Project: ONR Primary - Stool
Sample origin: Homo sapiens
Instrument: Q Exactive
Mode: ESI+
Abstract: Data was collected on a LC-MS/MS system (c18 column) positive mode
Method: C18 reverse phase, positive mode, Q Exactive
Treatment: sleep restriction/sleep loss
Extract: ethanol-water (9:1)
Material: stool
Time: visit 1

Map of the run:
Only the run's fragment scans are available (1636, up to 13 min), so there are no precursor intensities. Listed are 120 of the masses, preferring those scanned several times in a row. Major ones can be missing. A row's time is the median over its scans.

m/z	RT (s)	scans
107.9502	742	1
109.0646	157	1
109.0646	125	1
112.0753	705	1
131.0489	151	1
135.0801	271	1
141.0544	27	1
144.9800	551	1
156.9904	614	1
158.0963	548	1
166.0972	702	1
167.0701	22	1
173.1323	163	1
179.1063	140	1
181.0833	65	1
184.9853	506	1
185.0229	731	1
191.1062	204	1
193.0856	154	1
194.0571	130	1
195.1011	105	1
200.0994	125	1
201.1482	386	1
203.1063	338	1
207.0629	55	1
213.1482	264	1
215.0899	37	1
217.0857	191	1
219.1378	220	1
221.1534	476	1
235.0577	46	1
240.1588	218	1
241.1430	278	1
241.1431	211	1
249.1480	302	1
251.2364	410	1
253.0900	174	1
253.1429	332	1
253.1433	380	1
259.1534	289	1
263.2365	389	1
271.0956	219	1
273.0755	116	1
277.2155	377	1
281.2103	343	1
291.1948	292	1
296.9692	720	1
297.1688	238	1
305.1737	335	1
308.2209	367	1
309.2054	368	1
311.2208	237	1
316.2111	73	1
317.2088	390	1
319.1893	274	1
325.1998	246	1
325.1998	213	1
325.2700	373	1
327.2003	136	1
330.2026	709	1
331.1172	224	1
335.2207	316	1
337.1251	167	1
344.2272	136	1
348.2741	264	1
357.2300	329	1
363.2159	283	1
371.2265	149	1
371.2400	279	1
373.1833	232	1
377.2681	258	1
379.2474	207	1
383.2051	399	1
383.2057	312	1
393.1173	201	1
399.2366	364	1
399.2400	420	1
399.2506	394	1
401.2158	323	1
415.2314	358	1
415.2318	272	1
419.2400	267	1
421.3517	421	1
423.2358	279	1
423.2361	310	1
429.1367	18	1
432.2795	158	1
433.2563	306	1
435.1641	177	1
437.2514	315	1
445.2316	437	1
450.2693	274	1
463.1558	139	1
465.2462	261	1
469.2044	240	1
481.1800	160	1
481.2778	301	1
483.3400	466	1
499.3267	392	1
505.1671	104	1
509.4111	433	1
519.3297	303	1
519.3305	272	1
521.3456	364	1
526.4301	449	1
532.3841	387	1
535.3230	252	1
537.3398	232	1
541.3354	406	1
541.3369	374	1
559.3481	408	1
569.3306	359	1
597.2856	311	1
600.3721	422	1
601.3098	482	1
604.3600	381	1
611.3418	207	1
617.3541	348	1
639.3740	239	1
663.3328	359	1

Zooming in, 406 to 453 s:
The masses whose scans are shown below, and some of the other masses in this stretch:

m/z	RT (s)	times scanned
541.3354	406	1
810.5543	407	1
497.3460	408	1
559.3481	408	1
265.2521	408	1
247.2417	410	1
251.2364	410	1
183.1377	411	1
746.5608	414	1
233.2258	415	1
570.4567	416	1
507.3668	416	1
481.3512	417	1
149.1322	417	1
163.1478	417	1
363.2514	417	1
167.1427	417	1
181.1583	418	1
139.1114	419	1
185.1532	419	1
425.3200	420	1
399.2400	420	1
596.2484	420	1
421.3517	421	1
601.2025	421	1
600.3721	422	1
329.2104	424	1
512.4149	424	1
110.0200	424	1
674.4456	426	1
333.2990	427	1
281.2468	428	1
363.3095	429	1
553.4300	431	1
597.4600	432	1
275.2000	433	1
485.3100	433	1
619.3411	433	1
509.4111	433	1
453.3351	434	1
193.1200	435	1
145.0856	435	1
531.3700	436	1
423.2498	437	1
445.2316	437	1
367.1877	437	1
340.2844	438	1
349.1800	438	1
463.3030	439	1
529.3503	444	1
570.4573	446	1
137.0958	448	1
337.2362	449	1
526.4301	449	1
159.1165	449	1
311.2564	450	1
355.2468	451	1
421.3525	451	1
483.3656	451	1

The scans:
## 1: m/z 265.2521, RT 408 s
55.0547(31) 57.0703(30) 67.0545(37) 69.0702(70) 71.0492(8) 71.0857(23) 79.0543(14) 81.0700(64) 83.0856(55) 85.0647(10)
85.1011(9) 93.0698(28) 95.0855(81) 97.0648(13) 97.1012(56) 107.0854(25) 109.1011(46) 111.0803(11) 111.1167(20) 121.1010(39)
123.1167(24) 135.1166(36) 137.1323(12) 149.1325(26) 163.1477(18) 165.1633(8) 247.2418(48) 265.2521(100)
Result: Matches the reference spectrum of FA 18:1: C18H34O2, ion [M+H-H2O]+. The chain is known only by its carbons and double bonds. Compound class: fatty acid.

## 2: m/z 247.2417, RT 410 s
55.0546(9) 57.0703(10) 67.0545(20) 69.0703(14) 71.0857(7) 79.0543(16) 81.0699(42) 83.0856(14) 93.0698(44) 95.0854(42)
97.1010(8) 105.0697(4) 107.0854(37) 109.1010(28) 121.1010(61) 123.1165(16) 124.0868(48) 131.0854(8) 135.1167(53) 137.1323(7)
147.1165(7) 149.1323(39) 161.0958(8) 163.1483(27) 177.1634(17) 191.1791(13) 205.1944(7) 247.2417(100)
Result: Comes out with scan 1, and together they fit one molecule, C18H34O2, as [M+H-H2O]+ there and [M+H-2H2O]+ here. That would make the ion C18H31+.

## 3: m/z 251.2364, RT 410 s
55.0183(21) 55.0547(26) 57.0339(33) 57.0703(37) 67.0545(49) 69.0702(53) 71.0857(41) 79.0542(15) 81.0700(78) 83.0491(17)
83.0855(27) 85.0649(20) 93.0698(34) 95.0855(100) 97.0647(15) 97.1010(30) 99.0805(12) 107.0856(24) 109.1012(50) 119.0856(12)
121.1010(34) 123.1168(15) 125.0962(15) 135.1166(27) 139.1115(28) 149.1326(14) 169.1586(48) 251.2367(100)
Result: Ion formula C17H31O+; adduct and structure open. (p = 1.00)

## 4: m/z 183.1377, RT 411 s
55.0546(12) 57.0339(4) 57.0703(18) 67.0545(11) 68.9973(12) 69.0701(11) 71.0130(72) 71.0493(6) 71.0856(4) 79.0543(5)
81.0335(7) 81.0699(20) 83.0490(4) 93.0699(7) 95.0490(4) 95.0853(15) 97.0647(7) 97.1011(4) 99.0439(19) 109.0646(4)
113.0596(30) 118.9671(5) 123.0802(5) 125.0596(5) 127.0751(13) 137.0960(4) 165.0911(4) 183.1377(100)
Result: Ion formula C11H19O2+; adduct and structure open. (p = 1.00)

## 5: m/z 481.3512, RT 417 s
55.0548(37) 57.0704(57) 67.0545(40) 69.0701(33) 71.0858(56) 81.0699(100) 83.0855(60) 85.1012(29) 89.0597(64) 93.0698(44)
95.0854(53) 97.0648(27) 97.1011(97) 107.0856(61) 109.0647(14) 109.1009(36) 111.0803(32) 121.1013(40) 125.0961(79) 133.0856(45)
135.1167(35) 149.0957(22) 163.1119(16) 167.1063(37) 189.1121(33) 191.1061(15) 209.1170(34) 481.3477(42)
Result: Best ion formula, uncertain: C28H49O6+. (p = 0.81)

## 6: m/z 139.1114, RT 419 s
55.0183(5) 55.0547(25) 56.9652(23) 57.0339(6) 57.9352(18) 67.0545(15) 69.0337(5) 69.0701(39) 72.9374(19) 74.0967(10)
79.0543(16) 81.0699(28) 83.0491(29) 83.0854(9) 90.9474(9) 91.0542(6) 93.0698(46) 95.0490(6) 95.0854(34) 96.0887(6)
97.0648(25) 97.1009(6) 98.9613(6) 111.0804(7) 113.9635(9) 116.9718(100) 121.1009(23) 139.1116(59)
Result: Neutral losses: C3H6 to 97.0648, C2H6O to 93.0698, C4H8 to 83.0491. Ion formula C9H15O+; adduct and structure open. (p = 1.00).
Ranked candidates:
- 6% Trans,cis-2,6-Nonadienal, CCC=CCCC=CC=O as [M+H]+
- 5% 4-Hydroxynonenal, CCCCCC(O)C=CC=O as [M+H-H2O]+
- 3% 2-prop-2-enylcyclohexan-1-one, C=CCC1CCCCC1=O as [M+H]+
- 86% other

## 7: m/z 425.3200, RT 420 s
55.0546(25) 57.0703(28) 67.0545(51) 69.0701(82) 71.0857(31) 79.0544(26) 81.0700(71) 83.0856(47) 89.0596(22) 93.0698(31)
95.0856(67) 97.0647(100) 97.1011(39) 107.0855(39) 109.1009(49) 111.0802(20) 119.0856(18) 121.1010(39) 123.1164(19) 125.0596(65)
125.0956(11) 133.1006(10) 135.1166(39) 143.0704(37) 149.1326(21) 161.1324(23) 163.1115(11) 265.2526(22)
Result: By mass alone: 125.0596 C7H9O2+, 97.0647 C6H9O+, 95.0856 C7H11+, 81.0700 C6H9+, 69.0701 C5H9+.

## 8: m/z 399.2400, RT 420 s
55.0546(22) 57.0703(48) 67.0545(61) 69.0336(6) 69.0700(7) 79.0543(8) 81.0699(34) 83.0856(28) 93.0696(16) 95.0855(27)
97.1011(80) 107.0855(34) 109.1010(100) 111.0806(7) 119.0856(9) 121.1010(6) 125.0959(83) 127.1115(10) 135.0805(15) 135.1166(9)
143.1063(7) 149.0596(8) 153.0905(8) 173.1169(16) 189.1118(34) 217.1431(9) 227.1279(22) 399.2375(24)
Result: By mass alone: 109.1010 C8H13+, 97.1011 C7H13+, 81.0699 C6H9+, 67.0545 C5H7+, 57.0703 C4H9+.

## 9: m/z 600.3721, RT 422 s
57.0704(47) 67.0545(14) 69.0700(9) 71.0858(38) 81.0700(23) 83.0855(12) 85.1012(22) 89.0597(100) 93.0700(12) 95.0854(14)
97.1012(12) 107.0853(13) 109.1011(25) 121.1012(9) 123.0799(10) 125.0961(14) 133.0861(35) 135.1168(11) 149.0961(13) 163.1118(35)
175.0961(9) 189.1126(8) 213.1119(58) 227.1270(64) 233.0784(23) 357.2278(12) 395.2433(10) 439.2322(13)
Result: By mass alone: 163.1118 C11H15O+, 133.0861 C6H13O3+, 109.1011 C8H13+, 89.0597 C4H9O2+, 71.0858 C5H11+. Often a marker: 133.0861 (polyethylene glycol unit), 89.0597 (polyethylene glycol unit); isomers are possible. Tentative formulas, best first: C31H54NO10+, score 0.41.

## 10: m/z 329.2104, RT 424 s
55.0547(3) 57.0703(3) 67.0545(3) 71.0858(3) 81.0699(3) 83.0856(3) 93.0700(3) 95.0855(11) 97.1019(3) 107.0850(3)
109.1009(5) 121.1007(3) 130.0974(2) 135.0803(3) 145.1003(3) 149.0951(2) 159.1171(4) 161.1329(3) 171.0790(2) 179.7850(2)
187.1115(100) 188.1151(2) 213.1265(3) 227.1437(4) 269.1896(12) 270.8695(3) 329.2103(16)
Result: Neutral losses: C2H4O2 to 269.1896. [M+H]+ of C21H28O3; a weak lead is methyl 7-oxodehydroabietate, COC(=O)C1(C)CCCC2(C)c3ccc(C(C)C)cc3C(=O)CC12 or something close to it. (p = 0.50). Likely class: Prenol lipids.
Ranked candidates for C21H28O3 [M+H]+:
- 36% methyl 7-oxodehydroabietate, COC(=O)C1(C)CCCC2(C)c3ccc(C(C)C)cc3C(=O)CC12
- 6% COC(=O)C1(C)CCCC2(C)c3cc(O)c(C(C)C)cc3C=CC12
- 5% C=C(C)c1cc(O)cc2c1CCC1C(C)(C(=O)OC)CCCC21C
- 53% other

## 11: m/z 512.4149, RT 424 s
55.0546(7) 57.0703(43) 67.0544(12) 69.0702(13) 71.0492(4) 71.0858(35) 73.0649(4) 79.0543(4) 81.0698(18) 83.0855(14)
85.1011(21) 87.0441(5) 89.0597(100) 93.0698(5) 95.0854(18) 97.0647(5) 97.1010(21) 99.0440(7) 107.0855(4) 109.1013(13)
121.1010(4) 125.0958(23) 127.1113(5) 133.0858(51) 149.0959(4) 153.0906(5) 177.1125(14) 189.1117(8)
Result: [M+NH4]+ of C26H54O8; a weak lead is Dodecylheptaglycol, CCCCCCCCCCCCOCCOCCOCCOCCOCCOCCOCCO or something close to it. (p = 0.56)

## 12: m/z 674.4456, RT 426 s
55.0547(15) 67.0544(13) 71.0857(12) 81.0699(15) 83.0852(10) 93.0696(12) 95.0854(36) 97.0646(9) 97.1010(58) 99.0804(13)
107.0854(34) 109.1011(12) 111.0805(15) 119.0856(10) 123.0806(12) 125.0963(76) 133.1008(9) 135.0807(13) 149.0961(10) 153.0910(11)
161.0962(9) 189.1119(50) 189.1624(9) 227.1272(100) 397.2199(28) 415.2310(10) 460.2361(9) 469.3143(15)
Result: By mass alone: 111.0805 C7H11O+, 107.0854 C8H11+, 97.1010 C7H13+, 95.0854 C7H11+, 55.0547 C4H7+. Tentative formulas, best first: C35H64NO11+, score 0.75. Top candidate: [M+NH4]+ of C35H60O11.

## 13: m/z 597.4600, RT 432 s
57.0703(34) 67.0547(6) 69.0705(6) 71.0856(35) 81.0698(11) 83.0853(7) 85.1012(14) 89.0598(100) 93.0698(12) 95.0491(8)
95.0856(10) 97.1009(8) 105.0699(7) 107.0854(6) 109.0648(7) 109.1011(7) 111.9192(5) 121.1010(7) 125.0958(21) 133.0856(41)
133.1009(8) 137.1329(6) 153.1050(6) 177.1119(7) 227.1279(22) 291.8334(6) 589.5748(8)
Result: By mass alone: 133.0856 C6H13O3+, 89.0598 C4H9O2+, 85.1012 C6H13+, 71.0856 C5H11+, 57.0703 C4H9+. Often a marker: 133.0856 (polyethylene glycol unit), 89.0598 (polyethylene glycol unit); isomers are possible. Tentative formulas, best first: C30H66N2O7P+, score 0.11.

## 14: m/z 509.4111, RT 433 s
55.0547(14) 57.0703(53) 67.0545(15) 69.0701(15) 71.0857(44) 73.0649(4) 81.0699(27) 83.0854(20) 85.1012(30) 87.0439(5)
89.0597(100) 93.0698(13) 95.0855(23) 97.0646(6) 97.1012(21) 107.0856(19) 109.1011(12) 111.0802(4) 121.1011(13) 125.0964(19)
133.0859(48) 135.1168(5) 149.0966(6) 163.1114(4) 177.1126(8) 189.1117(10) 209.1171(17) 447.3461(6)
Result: By mass alone: 133.0859 C6H13O3+, 89.0597 C4H9O2+, 85.1012 C6H13+, 71.0857 C5H11+, 57.0703 C4H9+. Often a marker: 133.0859 (polyethylene glycol unit), 89.0597 (polyethylene glycol unit); isomers are possible.

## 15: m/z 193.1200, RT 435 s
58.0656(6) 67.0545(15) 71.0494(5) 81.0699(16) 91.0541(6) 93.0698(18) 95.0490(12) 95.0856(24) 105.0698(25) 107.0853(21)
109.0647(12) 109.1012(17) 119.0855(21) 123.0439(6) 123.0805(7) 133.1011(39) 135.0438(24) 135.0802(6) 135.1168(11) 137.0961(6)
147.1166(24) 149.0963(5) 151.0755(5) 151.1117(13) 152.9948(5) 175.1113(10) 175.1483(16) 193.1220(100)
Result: Ion formula C12H17O2+; adduct and structure open. (p = 0.92)

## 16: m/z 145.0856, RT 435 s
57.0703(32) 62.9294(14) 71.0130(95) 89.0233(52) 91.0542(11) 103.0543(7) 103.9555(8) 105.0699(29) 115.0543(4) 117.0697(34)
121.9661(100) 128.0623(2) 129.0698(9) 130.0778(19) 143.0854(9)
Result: Neutral losses: 3 H2O to 91.0542, C4H8 to 89.0233. Likely formula C7H12O3 ([M+H]+, ion C7H13O3+).

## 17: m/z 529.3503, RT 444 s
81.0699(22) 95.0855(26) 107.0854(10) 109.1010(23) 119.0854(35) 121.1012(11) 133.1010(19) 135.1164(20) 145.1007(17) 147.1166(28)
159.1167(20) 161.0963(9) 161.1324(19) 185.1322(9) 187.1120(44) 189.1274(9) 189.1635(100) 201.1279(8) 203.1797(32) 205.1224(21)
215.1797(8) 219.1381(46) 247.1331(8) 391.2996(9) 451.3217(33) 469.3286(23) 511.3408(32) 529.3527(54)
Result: Neutral losses: H2O to 511.3408. Best ion formula, uncertain: C32H49O6+. The call may need more than this one scan. (p = 0.56)

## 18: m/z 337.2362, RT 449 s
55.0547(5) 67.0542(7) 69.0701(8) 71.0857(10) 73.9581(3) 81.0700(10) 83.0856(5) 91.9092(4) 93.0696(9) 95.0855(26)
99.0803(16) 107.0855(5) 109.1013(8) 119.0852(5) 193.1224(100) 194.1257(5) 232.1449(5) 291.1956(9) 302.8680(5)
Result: Best ion formula, uncertain: C20H33O4+. A better scan would help confirm this. (p = 0.87)

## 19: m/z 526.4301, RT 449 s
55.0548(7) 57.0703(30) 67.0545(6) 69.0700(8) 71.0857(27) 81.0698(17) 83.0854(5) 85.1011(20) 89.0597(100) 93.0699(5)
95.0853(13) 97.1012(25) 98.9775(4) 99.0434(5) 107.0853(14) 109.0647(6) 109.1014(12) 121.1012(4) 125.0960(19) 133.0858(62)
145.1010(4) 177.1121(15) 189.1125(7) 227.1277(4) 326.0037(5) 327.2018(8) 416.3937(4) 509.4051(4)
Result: Likely formula C27H56O8 ([M+NH4]+, ion C27H60NO8+). (p = 0.94) Likely class: Organooxygen compounds.

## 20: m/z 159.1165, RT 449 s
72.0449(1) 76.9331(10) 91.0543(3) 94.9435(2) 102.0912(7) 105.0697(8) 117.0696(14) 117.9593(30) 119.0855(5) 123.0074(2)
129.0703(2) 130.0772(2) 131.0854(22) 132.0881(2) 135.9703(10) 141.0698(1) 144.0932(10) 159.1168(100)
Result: Neutral losses: C2H4 to 131.0854, C3H6 to 117.0696. Likely formula C12H16O ([M+H-H2O]+, ion C12H15+). A better scan would help confirm this. (p = 0.73).
Ranked candidates for C12H16O [M+H-H2O]+:
- 8% 1,6-dimethyl-3,4-dihydro-2H-naphthalen-1-ol, Cc1ccc2c(c1)CCCC2(C)O
- 8% 4,6-dimethyl-1,2,3,4-tetrahydronaphthalen-1-ol, Cc1ccc2c(c1)C(C)CCC2O
- 4% 2,2,4-trimethyl-1,3-dihydroinden-1-ol, Cc1cccc2c1CC(C)(C)C2O
- 3% 2,2,6-trimethyl-1,3-dihydroinden-1-ol, Cc1ccc2c(c1)C(O)C(C)(C)C2
- 77% other

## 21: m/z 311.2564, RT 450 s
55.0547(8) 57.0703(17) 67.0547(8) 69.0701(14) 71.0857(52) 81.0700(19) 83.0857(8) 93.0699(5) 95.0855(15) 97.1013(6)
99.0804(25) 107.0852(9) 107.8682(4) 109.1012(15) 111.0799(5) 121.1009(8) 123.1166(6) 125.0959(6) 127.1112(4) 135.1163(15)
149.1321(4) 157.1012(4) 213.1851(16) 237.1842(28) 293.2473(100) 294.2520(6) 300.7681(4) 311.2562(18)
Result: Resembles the [M+H-H2O]+ spectrum of FA 18:1 (m/z 265.2526); the precursor differs by +CH2O2. 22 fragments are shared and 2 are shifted. Ion formula C19H35O3+. Treat the relationship as a lead only.

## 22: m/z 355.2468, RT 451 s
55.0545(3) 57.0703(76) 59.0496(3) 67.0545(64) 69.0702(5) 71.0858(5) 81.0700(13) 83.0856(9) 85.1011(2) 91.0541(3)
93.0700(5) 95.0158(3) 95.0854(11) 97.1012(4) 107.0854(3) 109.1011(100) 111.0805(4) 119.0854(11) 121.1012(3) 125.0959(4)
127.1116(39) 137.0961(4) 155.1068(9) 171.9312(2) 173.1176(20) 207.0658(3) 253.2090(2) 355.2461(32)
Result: Best ion formula, uncertain: C20H35O5+. (p = 0.51)

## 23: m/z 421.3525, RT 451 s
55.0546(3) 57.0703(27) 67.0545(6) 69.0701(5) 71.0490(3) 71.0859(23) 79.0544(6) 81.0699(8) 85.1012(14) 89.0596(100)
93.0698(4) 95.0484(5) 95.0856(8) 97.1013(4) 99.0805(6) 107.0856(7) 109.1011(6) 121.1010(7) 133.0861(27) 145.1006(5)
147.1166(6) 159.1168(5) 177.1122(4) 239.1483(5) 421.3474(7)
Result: Likely formula C23H48O6 ([M+H]+, ion C23H49O6+). (p = 0.94) Likely class: Organooxygen compounds.

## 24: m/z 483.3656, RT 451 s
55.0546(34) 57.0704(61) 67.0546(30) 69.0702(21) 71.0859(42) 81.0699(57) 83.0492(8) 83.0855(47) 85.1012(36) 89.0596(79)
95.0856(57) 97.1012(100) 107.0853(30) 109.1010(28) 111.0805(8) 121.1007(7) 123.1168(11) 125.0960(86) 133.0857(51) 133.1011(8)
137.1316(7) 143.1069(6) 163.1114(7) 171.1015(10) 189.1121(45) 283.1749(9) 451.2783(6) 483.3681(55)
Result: By mass alone: 133.0857 C6H13O3+, 97.1012 C7H13+, 95.0856 C7H11+, 89.0596 C4H9O2+, 81.0699 C6H9+. Often a marker: 133.0857 (polyethylene glycol unit), 89.0596 (polyethylene glycol unit); isomers are possible. Tentative formulas, best first: C28H51O6+, score 0.36.

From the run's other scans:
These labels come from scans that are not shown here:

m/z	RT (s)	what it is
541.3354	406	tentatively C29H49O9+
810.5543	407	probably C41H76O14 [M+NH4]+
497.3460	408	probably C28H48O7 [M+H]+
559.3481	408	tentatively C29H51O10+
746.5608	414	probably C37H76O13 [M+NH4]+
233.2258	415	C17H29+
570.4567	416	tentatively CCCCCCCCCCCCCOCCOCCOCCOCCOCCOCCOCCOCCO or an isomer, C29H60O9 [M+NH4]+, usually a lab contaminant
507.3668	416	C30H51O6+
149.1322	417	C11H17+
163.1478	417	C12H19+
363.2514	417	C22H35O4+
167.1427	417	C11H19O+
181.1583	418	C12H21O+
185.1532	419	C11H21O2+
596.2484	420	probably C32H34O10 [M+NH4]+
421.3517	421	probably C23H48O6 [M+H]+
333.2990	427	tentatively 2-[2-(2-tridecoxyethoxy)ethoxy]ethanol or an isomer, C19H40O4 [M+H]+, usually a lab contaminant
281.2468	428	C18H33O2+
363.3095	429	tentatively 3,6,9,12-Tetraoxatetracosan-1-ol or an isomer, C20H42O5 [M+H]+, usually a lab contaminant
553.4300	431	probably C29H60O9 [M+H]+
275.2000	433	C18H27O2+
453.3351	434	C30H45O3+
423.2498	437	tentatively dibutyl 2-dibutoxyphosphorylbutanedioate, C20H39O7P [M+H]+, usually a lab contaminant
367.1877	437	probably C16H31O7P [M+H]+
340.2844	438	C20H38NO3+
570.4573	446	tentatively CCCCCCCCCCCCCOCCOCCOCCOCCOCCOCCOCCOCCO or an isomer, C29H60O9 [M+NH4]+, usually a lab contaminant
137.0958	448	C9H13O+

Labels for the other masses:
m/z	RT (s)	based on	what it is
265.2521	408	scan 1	putatively FA 18:1, C18H34O2 [M+H-H2O]+
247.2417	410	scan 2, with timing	probably [M+H-2H2O]+ of the molecule that gives 265.2521 (putatively FA 18:1)
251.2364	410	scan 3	C17H31O+
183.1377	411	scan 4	C11H19O2+
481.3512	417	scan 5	tentatively C28H49O6+
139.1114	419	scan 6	C9H15O+
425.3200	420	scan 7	no label
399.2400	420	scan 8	no label
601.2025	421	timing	probably [M+Na]+ of the molecule that gives 596.2484 (C32H34O10)
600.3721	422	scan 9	no label
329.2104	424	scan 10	tentatively methyl 7-oxodehydroabietate or an isomer, C21H28O3 [M+H]+
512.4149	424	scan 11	tentatively Dodecylheptaglycol or an isomer, C26H54O8 [M+NH4]+, usually a lab contaminant
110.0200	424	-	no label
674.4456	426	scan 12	no label
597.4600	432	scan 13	no label
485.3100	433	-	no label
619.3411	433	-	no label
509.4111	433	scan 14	no label
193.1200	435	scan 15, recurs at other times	C12H17O2+ (perhaps background, or a peak's tail)
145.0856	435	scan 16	probably C7H12O3 [M+H]+
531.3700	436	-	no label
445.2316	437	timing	probably [M+Na]+ of the molecule that gives 423.2498 (tentatively dibutyl 2-dibutoxyphosphorylbutanedioate), usually a lab contaminant
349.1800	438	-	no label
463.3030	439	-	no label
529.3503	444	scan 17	tentatively C32H49O6+
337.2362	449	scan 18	tentatively C20H33O4+
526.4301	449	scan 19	probably C27H56O8 [M+NH4]+
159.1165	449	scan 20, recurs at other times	probably C12H16O [M+H-H2O]+ (perhaps background, or a peak's tail)
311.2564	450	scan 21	C19H35O3+
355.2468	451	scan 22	tentatively C20H35O5+
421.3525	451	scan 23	probably C23H48O6 [M+H]+
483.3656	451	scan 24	no label

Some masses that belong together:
- At 408 s, 2 masses probably come from one molecule, putatively FA 18:1 (C18H34O2): 265.2521 [M+H-H2O]+ and 247.2417 [M+H-2H2O]+.
- At 420 s, 2 masses probably come from one molecule, C32H34O10: 596.2484 [M+NH4]+ and 601.2025 [M+Na]+.
- At 437 s, 2 masses probably come from one molecule, tentatively dibutyl 2-dibutoxyphosphorylbutanedioate (C20H39O7P), usually a lab contaminant: 423.2498 [M+H]+ and 445.2316 [M+Na]+.